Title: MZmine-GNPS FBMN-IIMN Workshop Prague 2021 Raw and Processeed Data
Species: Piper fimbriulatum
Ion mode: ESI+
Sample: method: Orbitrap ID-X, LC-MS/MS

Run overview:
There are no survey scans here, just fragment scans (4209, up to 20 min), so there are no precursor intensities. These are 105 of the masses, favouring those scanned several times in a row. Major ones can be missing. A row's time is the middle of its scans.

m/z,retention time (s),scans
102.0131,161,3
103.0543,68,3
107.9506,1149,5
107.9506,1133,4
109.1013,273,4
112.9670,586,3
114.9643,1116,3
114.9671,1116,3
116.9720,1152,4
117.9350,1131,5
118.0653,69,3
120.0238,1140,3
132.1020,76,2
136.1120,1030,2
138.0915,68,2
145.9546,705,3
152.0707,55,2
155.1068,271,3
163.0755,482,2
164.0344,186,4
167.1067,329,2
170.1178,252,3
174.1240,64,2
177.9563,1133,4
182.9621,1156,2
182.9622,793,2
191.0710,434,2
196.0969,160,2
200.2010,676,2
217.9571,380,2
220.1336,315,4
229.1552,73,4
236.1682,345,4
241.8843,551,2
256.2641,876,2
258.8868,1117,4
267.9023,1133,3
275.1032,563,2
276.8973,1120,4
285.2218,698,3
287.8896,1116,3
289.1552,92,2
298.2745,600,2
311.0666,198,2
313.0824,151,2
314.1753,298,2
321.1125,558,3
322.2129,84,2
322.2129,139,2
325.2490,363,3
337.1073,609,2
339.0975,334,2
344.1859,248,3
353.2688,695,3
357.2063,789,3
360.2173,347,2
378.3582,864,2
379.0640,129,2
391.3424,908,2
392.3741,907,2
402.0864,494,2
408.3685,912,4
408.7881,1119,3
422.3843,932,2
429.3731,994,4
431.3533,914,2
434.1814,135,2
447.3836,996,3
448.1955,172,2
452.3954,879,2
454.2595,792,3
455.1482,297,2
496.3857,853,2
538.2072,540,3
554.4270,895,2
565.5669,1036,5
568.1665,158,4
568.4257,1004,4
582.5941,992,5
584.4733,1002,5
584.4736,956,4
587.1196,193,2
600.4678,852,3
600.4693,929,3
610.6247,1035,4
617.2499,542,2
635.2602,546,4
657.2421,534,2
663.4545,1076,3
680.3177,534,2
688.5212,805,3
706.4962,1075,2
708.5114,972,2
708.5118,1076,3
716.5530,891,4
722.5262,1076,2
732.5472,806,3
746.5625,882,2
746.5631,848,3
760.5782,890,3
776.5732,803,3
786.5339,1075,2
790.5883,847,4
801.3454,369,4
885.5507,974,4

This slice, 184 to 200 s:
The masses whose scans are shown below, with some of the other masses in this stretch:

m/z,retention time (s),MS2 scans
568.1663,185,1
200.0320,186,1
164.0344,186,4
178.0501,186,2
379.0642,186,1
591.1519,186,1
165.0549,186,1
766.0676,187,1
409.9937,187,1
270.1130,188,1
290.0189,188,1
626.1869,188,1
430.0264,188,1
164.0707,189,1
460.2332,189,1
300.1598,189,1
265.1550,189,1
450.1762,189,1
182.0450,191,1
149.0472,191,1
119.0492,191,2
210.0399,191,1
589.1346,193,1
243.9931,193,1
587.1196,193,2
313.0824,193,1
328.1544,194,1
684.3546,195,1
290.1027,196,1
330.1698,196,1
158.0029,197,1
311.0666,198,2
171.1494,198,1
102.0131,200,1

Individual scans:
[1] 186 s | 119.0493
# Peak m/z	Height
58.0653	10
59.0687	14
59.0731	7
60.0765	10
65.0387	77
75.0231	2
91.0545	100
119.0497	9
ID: The ion is C8H7O+.
Peak assignments:
65.0387 C5H5+ loss of C3H2O
91.0545 C7H7+ loss of CO
119.0497 C8H7O+ precursor

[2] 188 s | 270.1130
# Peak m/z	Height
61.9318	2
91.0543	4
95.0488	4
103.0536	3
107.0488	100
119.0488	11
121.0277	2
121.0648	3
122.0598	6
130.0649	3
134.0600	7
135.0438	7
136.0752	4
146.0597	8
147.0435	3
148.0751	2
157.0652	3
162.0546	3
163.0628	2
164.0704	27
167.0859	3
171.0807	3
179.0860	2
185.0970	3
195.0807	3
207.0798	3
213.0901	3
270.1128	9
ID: The ion is C16H16NO3+.
Peak assignments:
91.0543 C7H7+
107.0488 C7H7O+
119.0488 C8H7O+
122.0598 C7H8NO+
134.0600 C8H8NO+
135.0438 C8H7O2+
146.0597 C9H8NO+
164.0704 C9H10NO2+
270.1128 C16H16NO3+ precursor

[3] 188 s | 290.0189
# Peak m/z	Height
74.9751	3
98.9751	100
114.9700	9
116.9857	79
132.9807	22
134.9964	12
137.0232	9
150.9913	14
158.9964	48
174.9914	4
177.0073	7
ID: Probably not a sample metabolite as such: calcium adduct ion, CaC8H12NO8+.

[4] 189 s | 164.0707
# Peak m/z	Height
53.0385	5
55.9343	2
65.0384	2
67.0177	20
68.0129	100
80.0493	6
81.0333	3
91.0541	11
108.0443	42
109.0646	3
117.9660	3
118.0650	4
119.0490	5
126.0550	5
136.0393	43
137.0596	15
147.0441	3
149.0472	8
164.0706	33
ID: The ion is C9H10NO2+.
Peak assignments:
53.0385 C4H5+
67.0177 C4H3O+ loss of C5H7NO
68.0129 C3H2NO+ loss of C6H8O
80.0493 C5H6N+ loss of C4H4O2
91.0541 C7H7+ loss of C2H3NO2
108.0443 C6H6NO+ loss of C3H4O
119.0490 C8H7O+ loss of CH3NO
126.0550 C6H8NO2+ loss of C3H2
136.0393 C7H6NO2+ loss of C2H4
137.0596 C8H9O2+ loss of HCN
164.0706 C9H10NO2+ precursor

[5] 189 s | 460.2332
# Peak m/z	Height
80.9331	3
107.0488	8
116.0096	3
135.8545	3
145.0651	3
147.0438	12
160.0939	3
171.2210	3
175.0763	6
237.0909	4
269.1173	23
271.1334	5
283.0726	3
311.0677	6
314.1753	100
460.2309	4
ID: The ion is C25H34NO7+.
Peak assignments:
107.0488 C7H7O+
147.0438 C9H7O2+
237.0909 C16H13O2+
269.1173 C17H17O3+
314.1753 C19H24NO3+
460.2309 C25H34NO7+ precursor
Chance of each structure for C25H34NO7 [M]+:
COc1cc2c(cc1OC1OC(C)C(O)C(O)C1O)C(Cc1ccc(O)cc1)[N+](C)(C)CC2 (in silico), p=0.12
COc1cc2c(cc1O)C(Cc1ccc(OC3OC(C)C(O)C(O)C3O)cc1)[N+](C)(C)CC2 (in silico), p=0.04
other, p=0.84

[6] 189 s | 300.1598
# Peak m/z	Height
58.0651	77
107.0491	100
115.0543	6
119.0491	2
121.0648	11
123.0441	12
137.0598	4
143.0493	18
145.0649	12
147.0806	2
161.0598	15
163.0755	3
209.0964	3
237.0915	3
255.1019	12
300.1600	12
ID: Tentatively C[N+]1(C)CCc2cc(O)c(O)cc2C1Cc1ccc(O)cc1 (C18H22NO3, [M]+). Likely class: Isoquinolines and derivatives.
Peak assignments:
58.0651 C3H8N+
107.0491 C7H7O+
115.0543 C9H7+
121.0648 C8H9O+
123.0441 C7H7O2+
143.0493 C10H7O+
145.0649 C10H9O+
161.0598 C10H9O2+
255.1019 C16H15O3+ loss of C2H7N
300.1600 C18H22NO3+ precursor
Chance of each structure for C18H22NO3 [M]+:
C[N+]1(C)CCc2cc(O)c(O)cc2C1Cc1ccc(O)cc1, p=0.57
other, p=0.43

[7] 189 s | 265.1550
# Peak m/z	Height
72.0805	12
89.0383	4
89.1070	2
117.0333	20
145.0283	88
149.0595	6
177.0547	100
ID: Feruloylputrescine, C14H20N2O3, [M+H]+, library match (level 2). SMILES c1cc(O)c(OC)cc1C=CC(=O)NCCCCN Isomers are not excluded.
Peak assignments:
72.0805 C4H10N+ from *CCCCN
89.0383 C7H5+
89.1070 C4H13N2+ from *NCCCCN
117.0333 C8H5O+
145.0283 C9H5O2+
149.0595 C9H9O2+ from *C=Cc1ccc(O)c(OC)c1
177.0547 C10H9O3+ feruloyl acylium

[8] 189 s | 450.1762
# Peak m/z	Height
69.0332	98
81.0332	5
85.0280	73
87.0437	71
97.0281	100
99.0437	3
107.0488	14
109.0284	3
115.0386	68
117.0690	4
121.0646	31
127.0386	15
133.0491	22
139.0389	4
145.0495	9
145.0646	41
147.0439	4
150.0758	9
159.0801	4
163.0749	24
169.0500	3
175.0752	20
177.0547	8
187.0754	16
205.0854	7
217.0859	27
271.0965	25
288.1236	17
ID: Tentative composition C22H28NO9+.
Peak assignments:
69.0332 C4H5O+
81.0332 C5H5O+
85.0280 C4H5O2+
87.0437 C4H7O2+
97.0281 C5H5O2+
107.0488 C7H7O+
115.0386 C5H7O3+
117.0690 C9H9+
121.0646 C8H9O+
127.0386 C6H7O3+
133.0491 C5H9O4+
139.0389 C7H7O3+
145.0495 C6H9O4+
145.0646 C10H9O+
147.0439 C9H7O2+
150.0758 C5H12NO4+
163.0749 C10H11O2+
175.0752 C11H11O2+
177.0547 C10H9O3+
187.0754 C12H11O2+
205.0854 C12H13O3+
217.0859 C13H13O3+
271.0965 C16H15O4+

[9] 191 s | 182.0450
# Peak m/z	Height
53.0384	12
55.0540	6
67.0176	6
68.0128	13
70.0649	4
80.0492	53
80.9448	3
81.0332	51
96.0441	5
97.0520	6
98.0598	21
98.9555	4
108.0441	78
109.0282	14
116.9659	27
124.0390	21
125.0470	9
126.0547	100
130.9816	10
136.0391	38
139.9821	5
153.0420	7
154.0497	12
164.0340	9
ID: C8H8NO4+; most likely C8H7NO4 as [M+H]+. No structure assigned.
Peak assignments:
53.0384 C4H5+
67.0176 C4H3O+
68.0128 C3H2NO+
80.0492 C5H6N+
81.0332 C5H5O+
96.0441 C5H6NO+ loss of C3H2O3
98.0598 C5H8NO+ loss of C3O3
108.0441 C6H6NO+ loss of C2H2O3
109.0282 C6H5O2+ loss of C2H3NO2
124.0390 C6H6NO2+ loss of C2H2O2
126.0547 C6H8NO2+ loss of C2O2
136.0391 C7H6NO2+ loss of CH2O2
154.0497 C7H8NO3+ loss of CO
164.0340 C8H6NO3+ loss of H2O
Chance of each structure for C8H7NO4 [M+H]+:
O=C1Nc2ccc(O)cc2OC1O, p=0.23
other, p=0.77

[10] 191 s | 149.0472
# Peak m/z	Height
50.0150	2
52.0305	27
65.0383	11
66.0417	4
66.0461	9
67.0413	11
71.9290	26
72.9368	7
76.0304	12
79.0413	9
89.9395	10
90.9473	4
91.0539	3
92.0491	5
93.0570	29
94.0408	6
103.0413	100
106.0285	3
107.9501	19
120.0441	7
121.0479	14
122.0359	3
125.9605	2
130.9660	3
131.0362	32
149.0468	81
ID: Precursor loses H2O to 131.0362, CH2O2 to 103.0413. Small ions: 92.0491 C6H6N+. No formula scored well. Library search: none.

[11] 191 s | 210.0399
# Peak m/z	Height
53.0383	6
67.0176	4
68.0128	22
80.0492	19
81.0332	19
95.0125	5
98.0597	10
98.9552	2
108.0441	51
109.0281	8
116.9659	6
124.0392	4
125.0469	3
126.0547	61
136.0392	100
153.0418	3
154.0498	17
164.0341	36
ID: C9H8NO5+; most likely C9H7NO5 as [M+H]+. No structure assigned.
Peak assignments:
53.0383 C4H5+
67.0176 C4H3O+
68.0128 C3H2NO+
80.0492 C5H6N+
81.0332 C5H5O+
95.0125 C5H3O2+
108.0441 C6H6NO+
109.0281 C6H5O2+
124.0392 C6H6NO2+ loss of C3H2O3
126.0547 C6H8NO2+ loss of C3O3
136.0392 C7H6NO2+ loss of C2H2O3
154.0498 C7H8NO3+ loss of C2O2
164.0341 C8H6NO3+ loss of CH2O2

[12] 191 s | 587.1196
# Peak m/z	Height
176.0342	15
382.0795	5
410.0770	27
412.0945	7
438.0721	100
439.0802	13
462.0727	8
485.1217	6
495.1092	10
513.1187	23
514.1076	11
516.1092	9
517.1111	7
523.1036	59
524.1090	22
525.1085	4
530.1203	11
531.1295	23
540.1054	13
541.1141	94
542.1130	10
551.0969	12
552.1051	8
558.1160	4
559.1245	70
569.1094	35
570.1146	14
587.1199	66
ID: Precursor loses 2 H2O to 551.0969, C2H2O3 to 513.1187. Tentative formulas, best first: C19H27N2O19+, score 0.62. Top candidate: [M+H]+ of C19H26N2O19. Assuming C19H27N2O19+: assigned product ions: 569.1094 C19H25N2O18+, 559.1245 C18H27N2O18+, 551.0969 C19H23N2O17+, 541.1141 C18H25N2O17+, 531.1295 C17H27N2O17+, 523.1036 C18H23N2O16+, 513.1187 C17H25N2O16+, 495.1092 C17H23N2O15+, 462.0727 C13H20NO17+, 438.0721 C11H20NO17+, 410.0770 C10H20NO16+, 176.0342 C9H6NO3+. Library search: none.

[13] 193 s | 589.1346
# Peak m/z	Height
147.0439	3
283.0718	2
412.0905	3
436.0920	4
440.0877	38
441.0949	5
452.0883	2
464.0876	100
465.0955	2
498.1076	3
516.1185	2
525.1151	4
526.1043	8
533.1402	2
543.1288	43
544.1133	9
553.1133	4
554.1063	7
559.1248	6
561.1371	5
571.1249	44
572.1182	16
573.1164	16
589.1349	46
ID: C32H21N4O8+; most likely C32H20N4O8 as [M+H]+. No structure assigned.
Peak assignments:
440.0877 C24H14N3O6+
441.0949 C26H17O7+
464.0876 C26H14N3O6+
543.1288 C31H19N4O6+ loss of CH2O2
544.1133 C31H18N3O7+ loss of CH3NO
559.1248 C31H19N4O7+ loss of CH2O
561.1371 C31H21N4O7+ loss of CO
571.1249 C32H19N4O7+ loss of H2O
573.1164 C32H19N3O8+•
589.1349 C32H21N4O8+ precursor

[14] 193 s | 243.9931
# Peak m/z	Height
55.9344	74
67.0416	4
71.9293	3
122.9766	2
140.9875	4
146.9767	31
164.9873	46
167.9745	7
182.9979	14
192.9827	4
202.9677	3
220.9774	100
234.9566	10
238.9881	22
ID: Reads as inorganic or metal-containing ion.

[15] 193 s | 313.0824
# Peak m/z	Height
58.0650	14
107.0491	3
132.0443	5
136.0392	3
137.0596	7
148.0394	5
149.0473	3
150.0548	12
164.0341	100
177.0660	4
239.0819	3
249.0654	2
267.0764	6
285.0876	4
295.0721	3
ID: C16H13N2O5+; most likely C16H12N2O5 as [M+H]+. No structure assigned.
Peak assignments:
132.0443 C8H6NO+
137.0596 C8H9O2+
148.0394 C8H6NO2+
150.0548 C8H8NO2+
164.0341 C8H6NO3+
177.0660 C9H9N2O2+
267.0764 C15H11N2O3+ loss of CH2O2

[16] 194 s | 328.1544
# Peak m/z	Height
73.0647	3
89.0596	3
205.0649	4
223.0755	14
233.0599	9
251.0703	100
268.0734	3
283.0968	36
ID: The ion is C19H22NO4+.
Peak assignments:
223.0755 C15H11O2+
233.0599 C16H9O2+
251.0703 C16H11O3+
283.0968 C17H15O4+ loss of C2H7N

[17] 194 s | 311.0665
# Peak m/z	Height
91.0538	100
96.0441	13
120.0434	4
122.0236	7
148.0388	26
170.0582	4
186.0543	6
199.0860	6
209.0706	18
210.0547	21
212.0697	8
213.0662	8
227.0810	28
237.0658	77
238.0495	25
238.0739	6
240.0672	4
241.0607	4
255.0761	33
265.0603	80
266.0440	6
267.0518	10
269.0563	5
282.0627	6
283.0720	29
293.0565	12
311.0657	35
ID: The ion is C16H11N2O5+.
Peak assignments:
120.0434 C7H6NO+
122.0236 C6H4NO2+
148.0388 C8H6NO2+
186.0543 C11H8NO2+
209.0706 C13H9N2O+
210.0547 C13H8NO2+
212.0697 C13H10NO2+ loss of C3HNO3
213.0662 C12H9N2O2+ loss of C4H2O3
227.0810 C13H11N2O2+ loss of C3O3
237.0658 C14H9N2O2+ loss of C2H2O3
238.0495 C14H8NO3+ loss of C2H3NO2
241.0607 C13H9N2O3+ loss of C3H2O2
255.0761 C14H11N2O3+ loss of C2O2
265.0603 C15H9N2O3+ loss of CH2O2
266.0440 C15H8NO4+ loss of CH3NO
267.0518 C15H9NO4+•
311.0657 C16H11N2O5+ precursor

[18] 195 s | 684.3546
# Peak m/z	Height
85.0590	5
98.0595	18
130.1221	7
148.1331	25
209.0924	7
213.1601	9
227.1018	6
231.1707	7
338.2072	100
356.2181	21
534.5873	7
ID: Small ions: 148.1331 C7H18NO2+, 130.1221 C7H16NO+, 98.0595 C5H8NO+. No formula scored well. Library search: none.

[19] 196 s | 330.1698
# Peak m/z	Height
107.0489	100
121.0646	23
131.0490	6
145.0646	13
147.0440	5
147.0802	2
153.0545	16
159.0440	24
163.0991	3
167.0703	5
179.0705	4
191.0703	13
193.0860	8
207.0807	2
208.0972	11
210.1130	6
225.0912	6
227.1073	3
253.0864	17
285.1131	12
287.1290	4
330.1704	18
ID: C19H24NO4+; most likely C19H24NO4 as [M]+. No structure assigned. Likely class: Isoquinolines and derivatives.
Peak assignments:
107.0489 C7H7O+
121.0646 C8H9O+
131.0490 C9H7O+
145.0646 C10H9O+
147.0440 C9H7O2+
153.0545 C8H9O3+
159.0440 C10H7O2+
167.0703 C9H11O3+
179.0705 C10H11O3+
191.0703 C11H11O3+
193.0860 C11H13O3+
208.0972 C11H14NO3+
225.0912 C15H13O2+
330.1704 C19H24NO4+ precursor

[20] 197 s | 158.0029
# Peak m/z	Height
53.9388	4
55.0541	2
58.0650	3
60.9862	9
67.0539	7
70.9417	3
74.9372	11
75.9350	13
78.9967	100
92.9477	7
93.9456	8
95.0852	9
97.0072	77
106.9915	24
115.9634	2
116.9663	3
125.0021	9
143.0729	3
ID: No formula scored well. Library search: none.

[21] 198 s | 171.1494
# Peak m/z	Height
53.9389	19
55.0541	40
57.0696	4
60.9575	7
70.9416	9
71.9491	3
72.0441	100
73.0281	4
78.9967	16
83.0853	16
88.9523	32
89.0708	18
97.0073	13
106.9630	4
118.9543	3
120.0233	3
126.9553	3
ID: C9H19N2O+; most likely C9H18N2O as [M+H]+. No structure assigned. This scan alone may not settle the call.
Peak assignments:
55.0541 C4H7+
72.0441 C3H6NO+ loss of C6H13N
83.0853 C6H11+ loss of C3H8N2O
89.0708 C3H9N2O+ loss of C6H10
Chance of each structure for C9H18N2O [M+H]+:
3-Cyclohexyl-1,1-dimethylurea, CN(C)C(=O)NC1CCCCC1, p=0.36
other, p=0.64

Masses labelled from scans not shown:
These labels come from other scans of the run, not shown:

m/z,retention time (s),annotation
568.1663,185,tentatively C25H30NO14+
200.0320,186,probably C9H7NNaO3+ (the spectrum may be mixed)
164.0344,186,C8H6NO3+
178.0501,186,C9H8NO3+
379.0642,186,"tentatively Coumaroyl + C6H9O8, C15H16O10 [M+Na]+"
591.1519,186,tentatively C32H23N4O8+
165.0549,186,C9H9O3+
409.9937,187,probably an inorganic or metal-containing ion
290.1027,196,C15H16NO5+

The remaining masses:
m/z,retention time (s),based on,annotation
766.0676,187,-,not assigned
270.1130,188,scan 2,C16H16NO3+
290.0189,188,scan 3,probably a calcium adduct ion
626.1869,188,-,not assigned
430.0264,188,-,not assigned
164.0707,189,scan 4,C9H10NO2+
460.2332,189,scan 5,C25H34NO7+
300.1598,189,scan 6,"tentatively C[N+]1(C)CCc2cc(O)c(O)cc2C1Cc1ccc(O)cc1, C18H22NO3 [M]+"
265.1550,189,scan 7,"putatively Feruloylputrescine, C14H20N2O3 [M+H]+"
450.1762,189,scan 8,tentatively C22H28NO9+
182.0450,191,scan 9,probably C8H7NO4 [M+H]+
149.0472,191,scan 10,not assigned
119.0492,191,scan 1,C8H7O+
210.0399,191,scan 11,probably C9H7NO5 [M+H]+
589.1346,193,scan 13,probably C32H20N4O8 [M+H]+
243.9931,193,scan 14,probably an inorganic or metal-containing ion
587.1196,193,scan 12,not assigned
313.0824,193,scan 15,probably C16H12N2O5 [M+H]+
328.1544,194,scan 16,C19H22NO4+
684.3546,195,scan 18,not assigned
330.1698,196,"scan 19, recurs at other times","probably C19H24NO4 [M]+ (perhaps background, or a peak's tail)"
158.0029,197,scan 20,not assigned
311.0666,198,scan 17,C16H11N2O5+
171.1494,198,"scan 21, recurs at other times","probably C9H18N2O [M+H]+ (perhaps background, or a peak's tail)"
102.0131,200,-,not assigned